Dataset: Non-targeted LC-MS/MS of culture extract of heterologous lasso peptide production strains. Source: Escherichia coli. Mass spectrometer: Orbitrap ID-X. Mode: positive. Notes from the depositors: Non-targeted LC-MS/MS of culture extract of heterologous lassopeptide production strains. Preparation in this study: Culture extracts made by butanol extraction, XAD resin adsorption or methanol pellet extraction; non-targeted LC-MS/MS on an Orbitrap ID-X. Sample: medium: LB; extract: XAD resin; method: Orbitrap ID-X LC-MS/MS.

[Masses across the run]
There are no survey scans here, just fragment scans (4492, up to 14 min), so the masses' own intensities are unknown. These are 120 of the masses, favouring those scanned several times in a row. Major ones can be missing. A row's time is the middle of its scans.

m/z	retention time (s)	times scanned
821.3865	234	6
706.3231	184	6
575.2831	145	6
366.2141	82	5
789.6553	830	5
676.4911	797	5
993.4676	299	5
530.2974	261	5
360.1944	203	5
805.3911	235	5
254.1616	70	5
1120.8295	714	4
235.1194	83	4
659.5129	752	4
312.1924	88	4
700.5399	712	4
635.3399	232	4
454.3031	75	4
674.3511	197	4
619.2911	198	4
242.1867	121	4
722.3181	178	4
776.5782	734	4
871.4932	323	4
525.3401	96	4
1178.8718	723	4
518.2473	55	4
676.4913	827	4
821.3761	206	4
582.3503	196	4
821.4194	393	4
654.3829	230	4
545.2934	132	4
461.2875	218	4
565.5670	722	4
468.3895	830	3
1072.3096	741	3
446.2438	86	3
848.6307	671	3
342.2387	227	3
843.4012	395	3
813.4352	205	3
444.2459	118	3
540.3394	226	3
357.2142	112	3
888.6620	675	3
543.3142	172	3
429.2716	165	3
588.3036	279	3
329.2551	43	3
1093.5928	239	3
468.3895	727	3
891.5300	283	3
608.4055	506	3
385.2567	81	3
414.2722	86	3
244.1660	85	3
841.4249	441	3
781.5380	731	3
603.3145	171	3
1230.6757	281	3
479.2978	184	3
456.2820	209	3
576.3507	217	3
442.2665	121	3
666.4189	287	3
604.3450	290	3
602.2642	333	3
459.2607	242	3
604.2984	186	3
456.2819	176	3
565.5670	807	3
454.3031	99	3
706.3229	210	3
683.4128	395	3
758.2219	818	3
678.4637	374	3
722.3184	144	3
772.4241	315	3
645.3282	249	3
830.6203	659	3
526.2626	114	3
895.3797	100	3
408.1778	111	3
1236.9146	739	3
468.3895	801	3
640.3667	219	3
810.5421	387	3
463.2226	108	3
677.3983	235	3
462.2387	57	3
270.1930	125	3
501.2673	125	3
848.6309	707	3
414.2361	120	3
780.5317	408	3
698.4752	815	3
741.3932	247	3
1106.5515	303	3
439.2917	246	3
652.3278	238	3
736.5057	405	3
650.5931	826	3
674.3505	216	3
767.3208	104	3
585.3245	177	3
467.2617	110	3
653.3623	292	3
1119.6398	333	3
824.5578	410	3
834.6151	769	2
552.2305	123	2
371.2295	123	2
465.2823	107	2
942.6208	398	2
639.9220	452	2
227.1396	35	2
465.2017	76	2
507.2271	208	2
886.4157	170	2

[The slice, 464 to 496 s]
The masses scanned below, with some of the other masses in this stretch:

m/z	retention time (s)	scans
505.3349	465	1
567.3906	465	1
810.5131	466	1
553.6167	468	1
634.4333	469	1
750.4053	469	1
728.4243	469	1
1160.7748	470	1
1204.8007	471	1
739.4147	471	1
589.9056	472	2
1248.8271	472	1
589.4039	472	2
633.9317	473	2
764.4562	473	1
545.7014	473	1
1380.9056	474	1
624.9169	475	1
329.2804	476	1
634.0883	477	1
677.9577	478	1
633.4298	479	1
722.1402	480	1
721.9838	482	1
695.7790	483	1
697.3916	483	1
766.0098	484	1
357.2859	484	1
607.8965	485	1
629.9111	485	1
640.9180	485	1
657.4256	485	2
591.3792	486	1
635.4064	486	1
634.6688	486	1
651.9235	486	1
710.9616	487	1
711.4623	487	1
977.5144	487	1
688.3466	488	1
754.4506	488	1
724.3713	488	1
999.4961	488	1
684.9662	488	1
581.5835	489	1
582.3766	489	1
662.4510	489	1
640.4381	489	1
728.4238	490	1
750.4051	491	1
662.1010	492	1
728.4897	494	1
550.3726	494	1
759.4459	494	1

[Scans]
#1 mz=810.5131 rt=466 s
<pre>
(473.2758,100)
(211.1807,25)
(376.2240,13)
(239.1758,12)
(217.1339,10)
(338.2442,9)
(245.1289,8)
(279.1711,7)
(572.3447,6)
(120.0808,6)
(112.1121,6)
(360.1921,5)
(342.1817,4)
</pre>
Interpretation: Fragments with one fitting formula: 120.0808 C8H10N+, 112.1121 C7H14N+. Formula: undetermined. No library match.

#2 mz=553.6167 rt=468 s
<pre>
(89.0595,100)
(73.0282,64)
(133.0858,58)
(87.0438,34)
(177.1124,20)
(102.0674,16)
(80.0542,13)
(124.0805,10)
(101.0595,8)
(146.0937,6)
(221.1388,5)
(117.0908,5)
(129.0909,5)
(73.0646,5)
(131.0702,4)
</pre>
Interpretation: Fragments with one fitting formula: 133.0858 C6H13O3+, 101.0595 C5H9O2+, 89.0595 C4H9O2+, 87.0438 C4H7O2+, 73.0282 C3H5O2+. Formula: undetermined. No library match.

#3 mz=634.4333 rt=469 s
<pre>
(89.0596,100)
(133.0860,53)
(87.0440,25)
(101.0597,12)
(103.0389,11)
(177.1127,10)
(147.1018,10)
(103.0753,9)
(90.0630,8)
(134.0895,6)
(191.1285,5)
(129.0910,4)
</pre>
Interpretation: Candidate ion formulas, none certain: C36H60NO8+, score 0.59. Under C36H60NO8+: fragments: 191.1285 C9H19O4+, 147.1018 C7H15O3+, 129.0910 C7H13O2+, 103.0753 C5H11O2+, 103.0389 C4H7O3+, 101.0597 C5H9O2+, 87.0440 C4H7O2+. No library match. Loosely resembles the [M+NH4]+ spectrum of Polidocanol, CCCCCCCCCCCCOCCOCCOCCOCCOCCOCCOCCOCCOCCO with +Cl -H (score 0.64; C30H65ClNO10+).

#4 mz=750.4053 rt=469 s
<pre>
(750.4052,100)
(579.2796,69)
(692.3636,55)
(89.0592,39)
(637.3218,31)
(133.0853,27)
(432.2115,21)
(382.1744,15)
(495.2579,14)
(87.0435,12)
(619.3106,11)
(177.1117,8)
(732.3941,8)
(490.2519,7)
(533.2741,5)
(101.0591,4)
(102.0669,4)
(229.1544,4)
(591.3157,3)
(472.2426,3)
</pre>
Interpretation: Precursor loses H2O to 732.3941. Fragments with one fitting formula: 89.0592 C4H9O2+, 87.0435 C4H7O2+. Candidate ion formulas, none certain: C37H61NNaO13+, score 0.10. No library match.

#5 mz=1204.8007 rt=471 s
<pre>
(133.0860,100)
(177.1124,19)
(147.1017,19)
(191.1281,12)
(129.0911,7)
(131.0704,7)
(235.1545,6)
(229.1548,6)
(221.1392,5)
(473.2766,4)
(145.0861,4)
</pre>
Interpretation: Fragments with one fitting formula: 147.1017 C7H15O3+, 133.0860 C6H13O3+, 131.0704 C6H11O3+, 129.0911 C7H13O2+. Formula: undetermined. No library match.

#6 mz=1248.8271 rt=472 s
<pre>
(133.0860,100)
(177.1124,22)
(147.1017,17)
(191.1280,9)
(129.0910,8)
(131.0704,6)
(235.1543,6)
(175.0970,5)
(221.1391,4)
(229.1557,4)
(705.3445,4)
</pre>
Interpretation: Fragments with one fitting formula: 147.1017 C7H15O3+, 133.0860 C6H13O3+, 131.0704 C6H11O3+, 129.0910 C7H13O2+. Formula: undetermined. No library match.

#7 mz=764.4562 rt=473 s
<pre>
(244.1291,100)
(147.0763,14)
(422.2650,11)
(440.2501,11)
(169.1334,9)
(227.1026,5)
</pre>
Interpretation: Ion formula probably C37H62N7O10+. Estimated probability 0.68.
Assigned peaks: m/z 147.0763 C5H11N2O3+; m/z 169.1334 C9H17N2O+; m/z 227.1026 C10H15N2O4+; m/z 244.1291 C10H18N3O4+

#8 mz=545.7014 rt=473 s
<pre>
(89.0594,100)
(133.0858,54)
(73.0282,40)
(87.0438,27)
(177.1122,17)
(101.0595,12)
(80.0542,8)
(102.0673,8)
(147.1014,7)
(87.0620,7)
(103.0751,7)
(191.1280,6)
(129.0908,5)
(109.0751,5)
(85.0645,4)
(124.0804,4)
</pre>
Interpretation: Fragments with one fitting formula: 147.1014 C7H15O3+, 133.0858 C6H13O3+, 129.0908 C7H13O2+, 103.0751 C5H11O2+, 101.0595 C5H9O2+, 89.0594 C4H9O2+, 87.0438 C4H7O2+, 73.0282 C3H5O2+. Formula: undetermined. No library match.

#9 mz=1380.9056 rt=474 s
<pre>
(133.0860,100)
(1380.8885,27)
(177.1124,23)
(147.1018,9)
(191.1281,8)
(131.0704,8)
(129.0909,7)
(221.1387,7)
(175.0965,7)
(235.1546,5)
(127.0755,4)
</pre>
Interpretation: Fragments with one fitting formula: 147.1018 C7H15O3+, 133.0860 C6H13O3+, 131.0704 C6H11O3+, 129.0909 C7H13O2+. Formula: undetermined. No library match.

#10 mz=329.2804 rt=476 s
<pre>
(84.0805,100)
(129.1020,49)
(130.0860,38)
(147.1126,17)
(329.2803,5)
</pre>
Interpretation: [M+H]+ of C18H36N2O3; a weak lead is Lauroyl Lysine, CCCCCCCCCCCC(=O)NCCCCC(N)C(=O)O or something close to it. Estimated probability 0.63. Likely class: Carboxylic acids and derivatives.
Assigned peaks: m/z 84.0805 C5H10N+; m/z 129.1020 C6H13N2O+; m/z 130.0860 C6H12NO2+; m/z 147.1126 C6H15N2O2+; m/z 329.2803 C18H37N2O3+ precursor

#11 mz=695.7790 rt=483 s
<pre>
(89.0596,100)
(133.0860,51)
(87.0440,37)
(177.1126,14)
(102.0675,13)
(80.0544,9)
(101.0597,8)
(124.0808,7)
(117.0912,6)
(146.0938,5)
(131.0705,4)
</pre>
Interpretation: Fragments with one fitting formula: 133.0860 C6H13O3+, 117.0912 C6H13O2+, 101.0597 C5H9O2+, 89.0596 C4H9O2+, 87.0440 C4H7O2+. Formula: undetermined. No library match.

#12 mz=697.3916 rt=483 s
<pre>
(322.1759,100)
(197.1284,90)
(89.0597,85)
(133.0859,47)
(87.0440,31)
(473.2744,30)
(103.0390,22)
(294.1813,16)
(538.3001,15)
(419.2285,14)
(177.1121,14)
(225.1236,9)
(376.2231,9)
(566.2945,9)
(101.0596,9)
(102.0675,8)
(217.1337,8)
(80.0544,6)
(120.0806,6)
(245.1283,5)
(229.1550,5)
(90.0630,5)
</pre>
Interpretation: Fragments with one fitting formula: 133.0859 C6H13O3+, 120.0806 C8H10N+, 103.0390 C4H7O3+, 101.0596 C5H9O2+, 89.0597 C4H9O2+, 87.0440 C4H7O2+. Formula: undetermined. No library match.

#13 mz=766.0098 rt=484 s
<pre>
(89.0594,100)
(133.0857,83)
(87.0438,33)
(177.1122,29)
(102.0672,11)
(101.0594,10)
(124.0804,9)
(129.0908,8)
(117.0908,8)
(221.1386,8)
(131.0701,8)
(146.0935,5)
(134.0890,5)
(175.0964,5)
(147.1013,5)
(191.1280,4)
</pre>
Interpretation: Fragments with one fitting formula: 133.0857 C6H13O3+, 131.0701 C6H11O3+, 129.0908 C7H13O2+, 117.0908 C6H13O2+, 101.0594 C5H9O2+, 89.0594 C4H9O2+, 87.0438 C4H7O2+. Formula: undetermined. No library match.

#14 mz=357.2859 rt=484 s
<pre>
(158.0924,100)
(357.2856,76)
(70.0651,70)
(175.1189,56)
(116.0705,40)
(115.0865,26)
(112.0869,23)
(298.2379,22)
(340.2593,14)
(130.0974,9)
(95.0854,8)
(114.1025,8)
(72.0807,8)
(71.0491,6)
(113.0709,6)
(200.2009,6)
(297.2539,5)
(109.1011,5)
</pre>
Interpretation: [M+H]+ of Arg-C12:0 (C18H36N4O3); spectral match. CCCCCCCCCCCC(=O)NC(CCCNC(=N)N)C(=O)O The spectrum does not place double bonds or branches. (Carboxylic acids and derivatives).
Assigned peaks: m/z 70.0651 C4H8N+; m/z 71.0491 C4H7O+; m/z 72.0807 C4H10N+; m/z 95.0854 C7H11+; m/z 109.1011 C8H13+; m/z 112.0869 C5H10N3+; m/z 113.0709 C5H9N2O+; m/z 114.1025 C5H12N3+; m/z 115.0865 C5H11N2O+; m/z 116.0705 C5H10NO2+; m/z 130.0974 C5H12N3O+; m/z 158.0924 C6H12N3O2+; m/z 175.1189 C6H15N4O2+; m/z 200.2009 C12H26NO+; m/z 297.2539 C17H33N2O2+ (CH4N2O lost); m/z 298.2379 C17H32NO3+ (CH5N3 lost); m/z 340.2593 C18H34N3O3+ (NH3 lost); m/z 357.2856 C18H37N4O3+ precursor

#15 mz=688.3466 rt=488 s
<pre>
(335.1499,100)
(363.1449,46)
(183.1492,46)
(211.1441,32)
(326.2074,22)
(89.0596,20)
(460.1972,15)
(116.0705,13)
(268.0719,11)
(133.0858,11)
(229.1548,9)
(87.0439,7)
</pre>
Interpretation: Fragments with one fitting formula: 133.0858 C6H13O3+, 116.0705 C5H10NO2+, 89.0596 C4H9O2+, 87.0439 C4H7O2+. Formula: undetermined. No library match.

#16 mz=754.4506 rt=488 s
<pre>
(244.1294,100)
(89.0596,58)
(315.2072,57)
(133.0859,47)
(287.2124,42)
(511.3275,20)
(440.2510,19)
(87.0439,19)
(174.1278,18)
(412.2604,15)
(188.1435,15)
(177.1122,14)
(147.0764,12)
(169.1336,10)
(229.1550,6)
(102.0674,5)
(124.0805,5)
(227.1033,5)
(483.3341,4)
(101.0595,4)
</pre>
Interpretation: Fragments with one fitting formula: 174.1278 C12H16N+, 169.1336 C9H17N2O+, 147.0764 C5H11N2O3+, 133.0859 C6H13O3+, 89.0596 C4H9O2+, 87.0439 C4H7O2+. Formula: undetermined. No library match.

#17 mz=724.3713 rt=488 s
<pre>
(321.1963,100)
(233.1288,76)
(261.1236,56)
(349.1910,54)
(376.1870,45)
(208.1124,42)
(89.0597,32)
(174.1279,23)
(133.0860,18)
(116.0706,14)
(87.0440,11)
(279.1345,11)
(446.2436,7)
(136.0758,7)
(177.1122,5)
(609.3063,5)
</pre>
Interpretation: Likely formula C41H49N5O7 ([M+H]+, ion C41H50N5O7+). Estimated probability 0.79.
Assigned peaks: m/z 87.0440 C4H7O2+; m/z 116.0706 C5H10NO2+; m/z 136.0758 C8H10NO+; m/z 174.1279 C12H16N+; m/z 208.1124 C15H14N+; m/z 233.1288 C13H17N2O2+; m/z 261.1236 C14H17N2O3+; m/z 279.1345 C14H19N2O4+; m/z 321.1963 C21H25N2O+; m/z 349.1910 C22H25N2O2+; m/z 376.1870 C19H26N3O5+; m/z 446.2436 C27H32N3O3+; m/z 609.3063 C36H41N4O5+

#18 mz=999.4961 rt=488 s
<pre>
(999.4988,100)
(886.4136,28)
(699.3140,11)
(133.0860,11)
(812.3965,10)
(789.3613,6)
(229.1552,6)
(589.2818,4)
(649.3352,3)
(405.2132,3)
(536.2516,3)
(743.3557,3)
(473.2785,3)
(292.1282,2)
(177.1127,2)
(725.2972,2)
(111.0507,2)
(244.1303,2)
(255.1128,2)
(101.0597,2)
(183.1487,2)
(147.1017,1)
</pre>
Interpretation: Fragments with one fitting formula: 147.1017 C7H15O3+, 133.0860 C6H13O3+, 101.0597 C5H9O2+. Formula: undetermined. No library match.

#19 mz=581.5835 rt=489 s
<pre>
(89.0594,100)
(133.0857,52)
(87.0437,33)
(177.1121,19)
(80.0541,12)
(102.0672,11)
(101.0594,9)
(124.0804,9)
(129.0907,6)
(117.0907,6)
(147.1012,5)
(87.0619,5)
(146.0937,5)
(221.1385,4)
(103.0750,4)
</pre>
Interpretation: Fragments with one fitting formula: 133.0857 C6H13O3+, 129.0907 C7H13O2+, 117.0907 C6H13O2+, 101.0594 C5H9O2+, 89.0594 C4H9O2+, 87.0437 C4H7O2+. Formula: undetermined. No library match.

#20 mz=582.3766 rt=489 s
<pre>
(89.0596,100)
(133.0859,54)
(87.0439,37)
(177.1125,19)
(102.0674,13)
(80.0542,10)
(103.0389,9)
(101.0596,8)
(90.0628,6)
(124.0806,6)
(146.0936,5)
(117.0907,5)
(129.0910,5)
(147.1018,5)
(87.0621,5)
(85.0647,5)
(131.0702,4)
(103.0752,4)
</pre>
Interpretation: Candidate ion formulas, none certain: C28H57NO9P+, score 0.52. If right, neutral C28H56NO9P, [M+H]+. Under C28H57NO9P+: fragment formulas: 177.1125 C8H17O4+, 147.1018 C7H15O3+, 133.0859 C6H13O3+, 131.0702 C6H11O3+, 129.0910 C7H13O2+, 117.0907 C6H13O2+, 103.0752 C5H11O2+, 103.0389 C4H7O3+, 101.0596 C5H9O2+, 89.0596 C4H9O2+, 87.0439 C4H7O2+, 85.0647 C5H9O+. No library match.

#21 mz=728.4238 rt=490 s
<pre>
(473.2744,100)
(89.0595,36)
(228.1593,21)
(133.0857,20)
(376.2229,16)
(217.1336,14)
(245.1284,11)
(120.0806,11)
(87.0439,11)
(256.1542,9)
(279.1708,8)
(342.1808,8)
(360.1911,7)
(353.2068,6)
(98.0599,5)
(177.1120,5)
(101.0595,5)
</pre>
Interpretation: Fragments with one fitting formula: 133.0857 C6H13O3+, 120.0806 C8H10N+, 98.0599 C5H8NO+, 89.0595 C4H9O2+, 87.0439 C4H7O2+. Formula: undetermined. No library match.

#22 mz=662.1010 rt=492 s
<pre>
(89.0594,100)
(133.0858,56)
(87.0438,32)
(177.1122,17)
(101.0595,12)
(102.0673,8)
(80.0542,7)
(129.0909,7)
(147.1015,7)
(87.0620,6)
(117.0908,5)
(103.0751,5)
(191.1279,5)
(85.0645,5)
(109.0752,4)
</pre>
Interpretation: Candidate ion formulas, none certain: C28H24NO18+, score 0.52. If right, neutral C28H20O18, [M+NH4]+. Under C28H24NO18+: fragments: 133.0858 C6H13O3+, 129.0909 C7H13O2+, 117.0908 C6H13O2+, 103.0751 C5H11O2+, 101.0595 C5H9O2+, 89.0594 C4H9O2+, 87.0438 C4H7O2+, 85.0645 C5H9O+. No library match.

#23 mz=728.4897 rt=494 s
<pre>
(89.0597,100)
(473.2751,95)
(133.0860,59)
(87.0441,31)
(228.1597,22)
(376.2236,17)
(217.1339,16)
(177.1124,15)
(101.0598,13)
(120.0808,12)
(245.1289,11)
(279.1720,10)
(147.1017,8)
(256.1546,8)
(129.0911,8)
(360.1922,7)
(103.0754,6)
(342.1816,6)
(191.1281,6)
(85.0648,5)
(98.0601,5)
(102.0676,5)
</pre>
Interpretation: Fragments with one fitting formula: 147.1017 C7H15O3+, 133.0860 C6H13O3+, 129.0911 C7H13O2+, 120.0808 C8H10N+, 103.0754 C5H11O2+, 101.0598 C5H9O2+, 98.0601 C5H8NO+, 89.0597 C4H9O2+, 87.0441 C4H7O2+, 85.0648 C5H9O+. Formula: undetermined. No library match.

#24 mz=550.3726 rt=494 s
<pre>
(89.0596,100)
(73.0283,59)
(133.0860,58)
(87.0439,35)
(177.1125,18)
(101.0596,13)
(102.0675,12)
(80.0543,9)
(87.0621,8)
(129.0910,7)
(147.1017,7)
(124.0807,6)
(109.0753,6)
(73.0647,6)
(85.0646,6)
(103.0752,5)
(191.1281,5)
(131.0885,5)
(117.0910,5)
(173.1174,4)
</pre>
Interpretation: Fragments with one fitting formula: 147.1017 C7H15O3+, 133.0860 C6H13O3+, 129.0910 C7H13O2+, 109.0753 C6H9N2+, 103.0752 C5H11O2+, 101.0596 C5H9O2+, 89.0596 C4H9O2+, 87.0439 C4H7O2+, 85.0646 C5H9O+, 73.0647 C4H9O+, 73.0283 C3H5O2+. Candidate ion formulas, none certain: C29H53NNaO7+, score 0.17; C31H52NO7+, score 0.14. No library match.

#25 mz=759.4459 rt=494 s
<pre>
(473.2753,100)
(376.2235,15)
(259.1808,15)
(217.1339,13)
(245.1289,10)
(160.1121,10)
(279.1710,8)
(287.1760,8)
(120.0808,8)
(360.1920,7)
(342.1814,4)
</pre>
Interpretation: Ion formula probably C40H60N6NaO7+. Another ion of the same compound would help confirm this. Estimated probability 0.53.
Assigned peaks: m/z 120.0808 C8H10N+; m/z 160.1121 C11H14N+; m/z 217.1339 C13H17N2O+; m/z 245.1289 C14H17N2O2+; m/z 259.1808 C16H23N2O+

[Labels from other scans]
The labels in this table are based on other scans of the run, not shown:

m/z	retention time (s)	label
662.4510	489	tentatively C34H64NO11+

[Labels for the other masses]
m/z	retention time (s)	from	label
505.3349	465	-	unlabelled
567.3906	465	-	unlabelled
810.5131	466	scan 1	unlabelled
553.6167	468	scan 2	unlabelled
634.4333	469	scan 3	unlabelled
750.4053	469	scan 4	unlabelled
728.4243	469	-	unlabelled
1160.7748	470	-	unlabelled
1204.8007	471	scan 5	unlabelled
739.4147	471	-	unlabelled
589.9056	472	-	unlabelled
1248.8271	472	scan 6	unlabelled
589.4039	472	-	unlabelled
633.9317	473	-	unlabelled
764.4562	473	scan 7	tentatively C37H62N7O10+
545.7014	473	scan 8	unlabelled
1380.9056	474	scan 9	unlabelled
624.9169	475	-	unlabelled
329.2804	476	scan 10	tentatively Lauroyl Lysine or an isomer, C18H36N2O3 [M+H]+
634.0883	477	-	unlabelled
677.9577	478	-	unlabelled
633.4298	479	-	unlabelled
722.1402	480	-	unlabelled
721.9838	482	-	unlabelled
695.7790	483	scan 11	unlabelled
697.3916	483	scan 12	unlabelled
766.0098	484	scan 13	unlabelled
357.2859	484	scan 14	putatively Arg-C12:0 or an isomer, C18H36N4O3 [M+H]+
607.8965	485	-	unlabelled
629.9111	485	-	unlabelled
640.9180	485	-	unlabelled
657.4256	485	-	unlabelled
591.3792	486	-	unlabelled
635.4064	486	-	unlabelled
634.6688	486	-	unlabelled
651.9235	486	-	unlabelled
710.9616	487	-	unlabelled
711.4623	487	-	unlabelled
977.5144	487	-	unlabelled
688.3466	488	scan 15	unlabelled
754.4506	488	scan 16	unlabelled
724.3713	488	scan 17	probably C41H49N5O7 [M+H]+
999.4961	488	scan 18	unlabelled
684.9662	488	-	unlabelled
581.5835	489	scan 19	unlabelled
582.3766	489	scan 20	unlabelled
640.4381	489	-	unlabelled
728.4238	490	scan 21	unlabelled
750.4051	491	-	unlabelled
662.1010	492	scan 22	unlabelled
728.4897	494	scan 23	unlabelled
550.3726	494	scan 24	unlabelled
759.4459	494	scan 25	tentatively C40H60N6NaO7+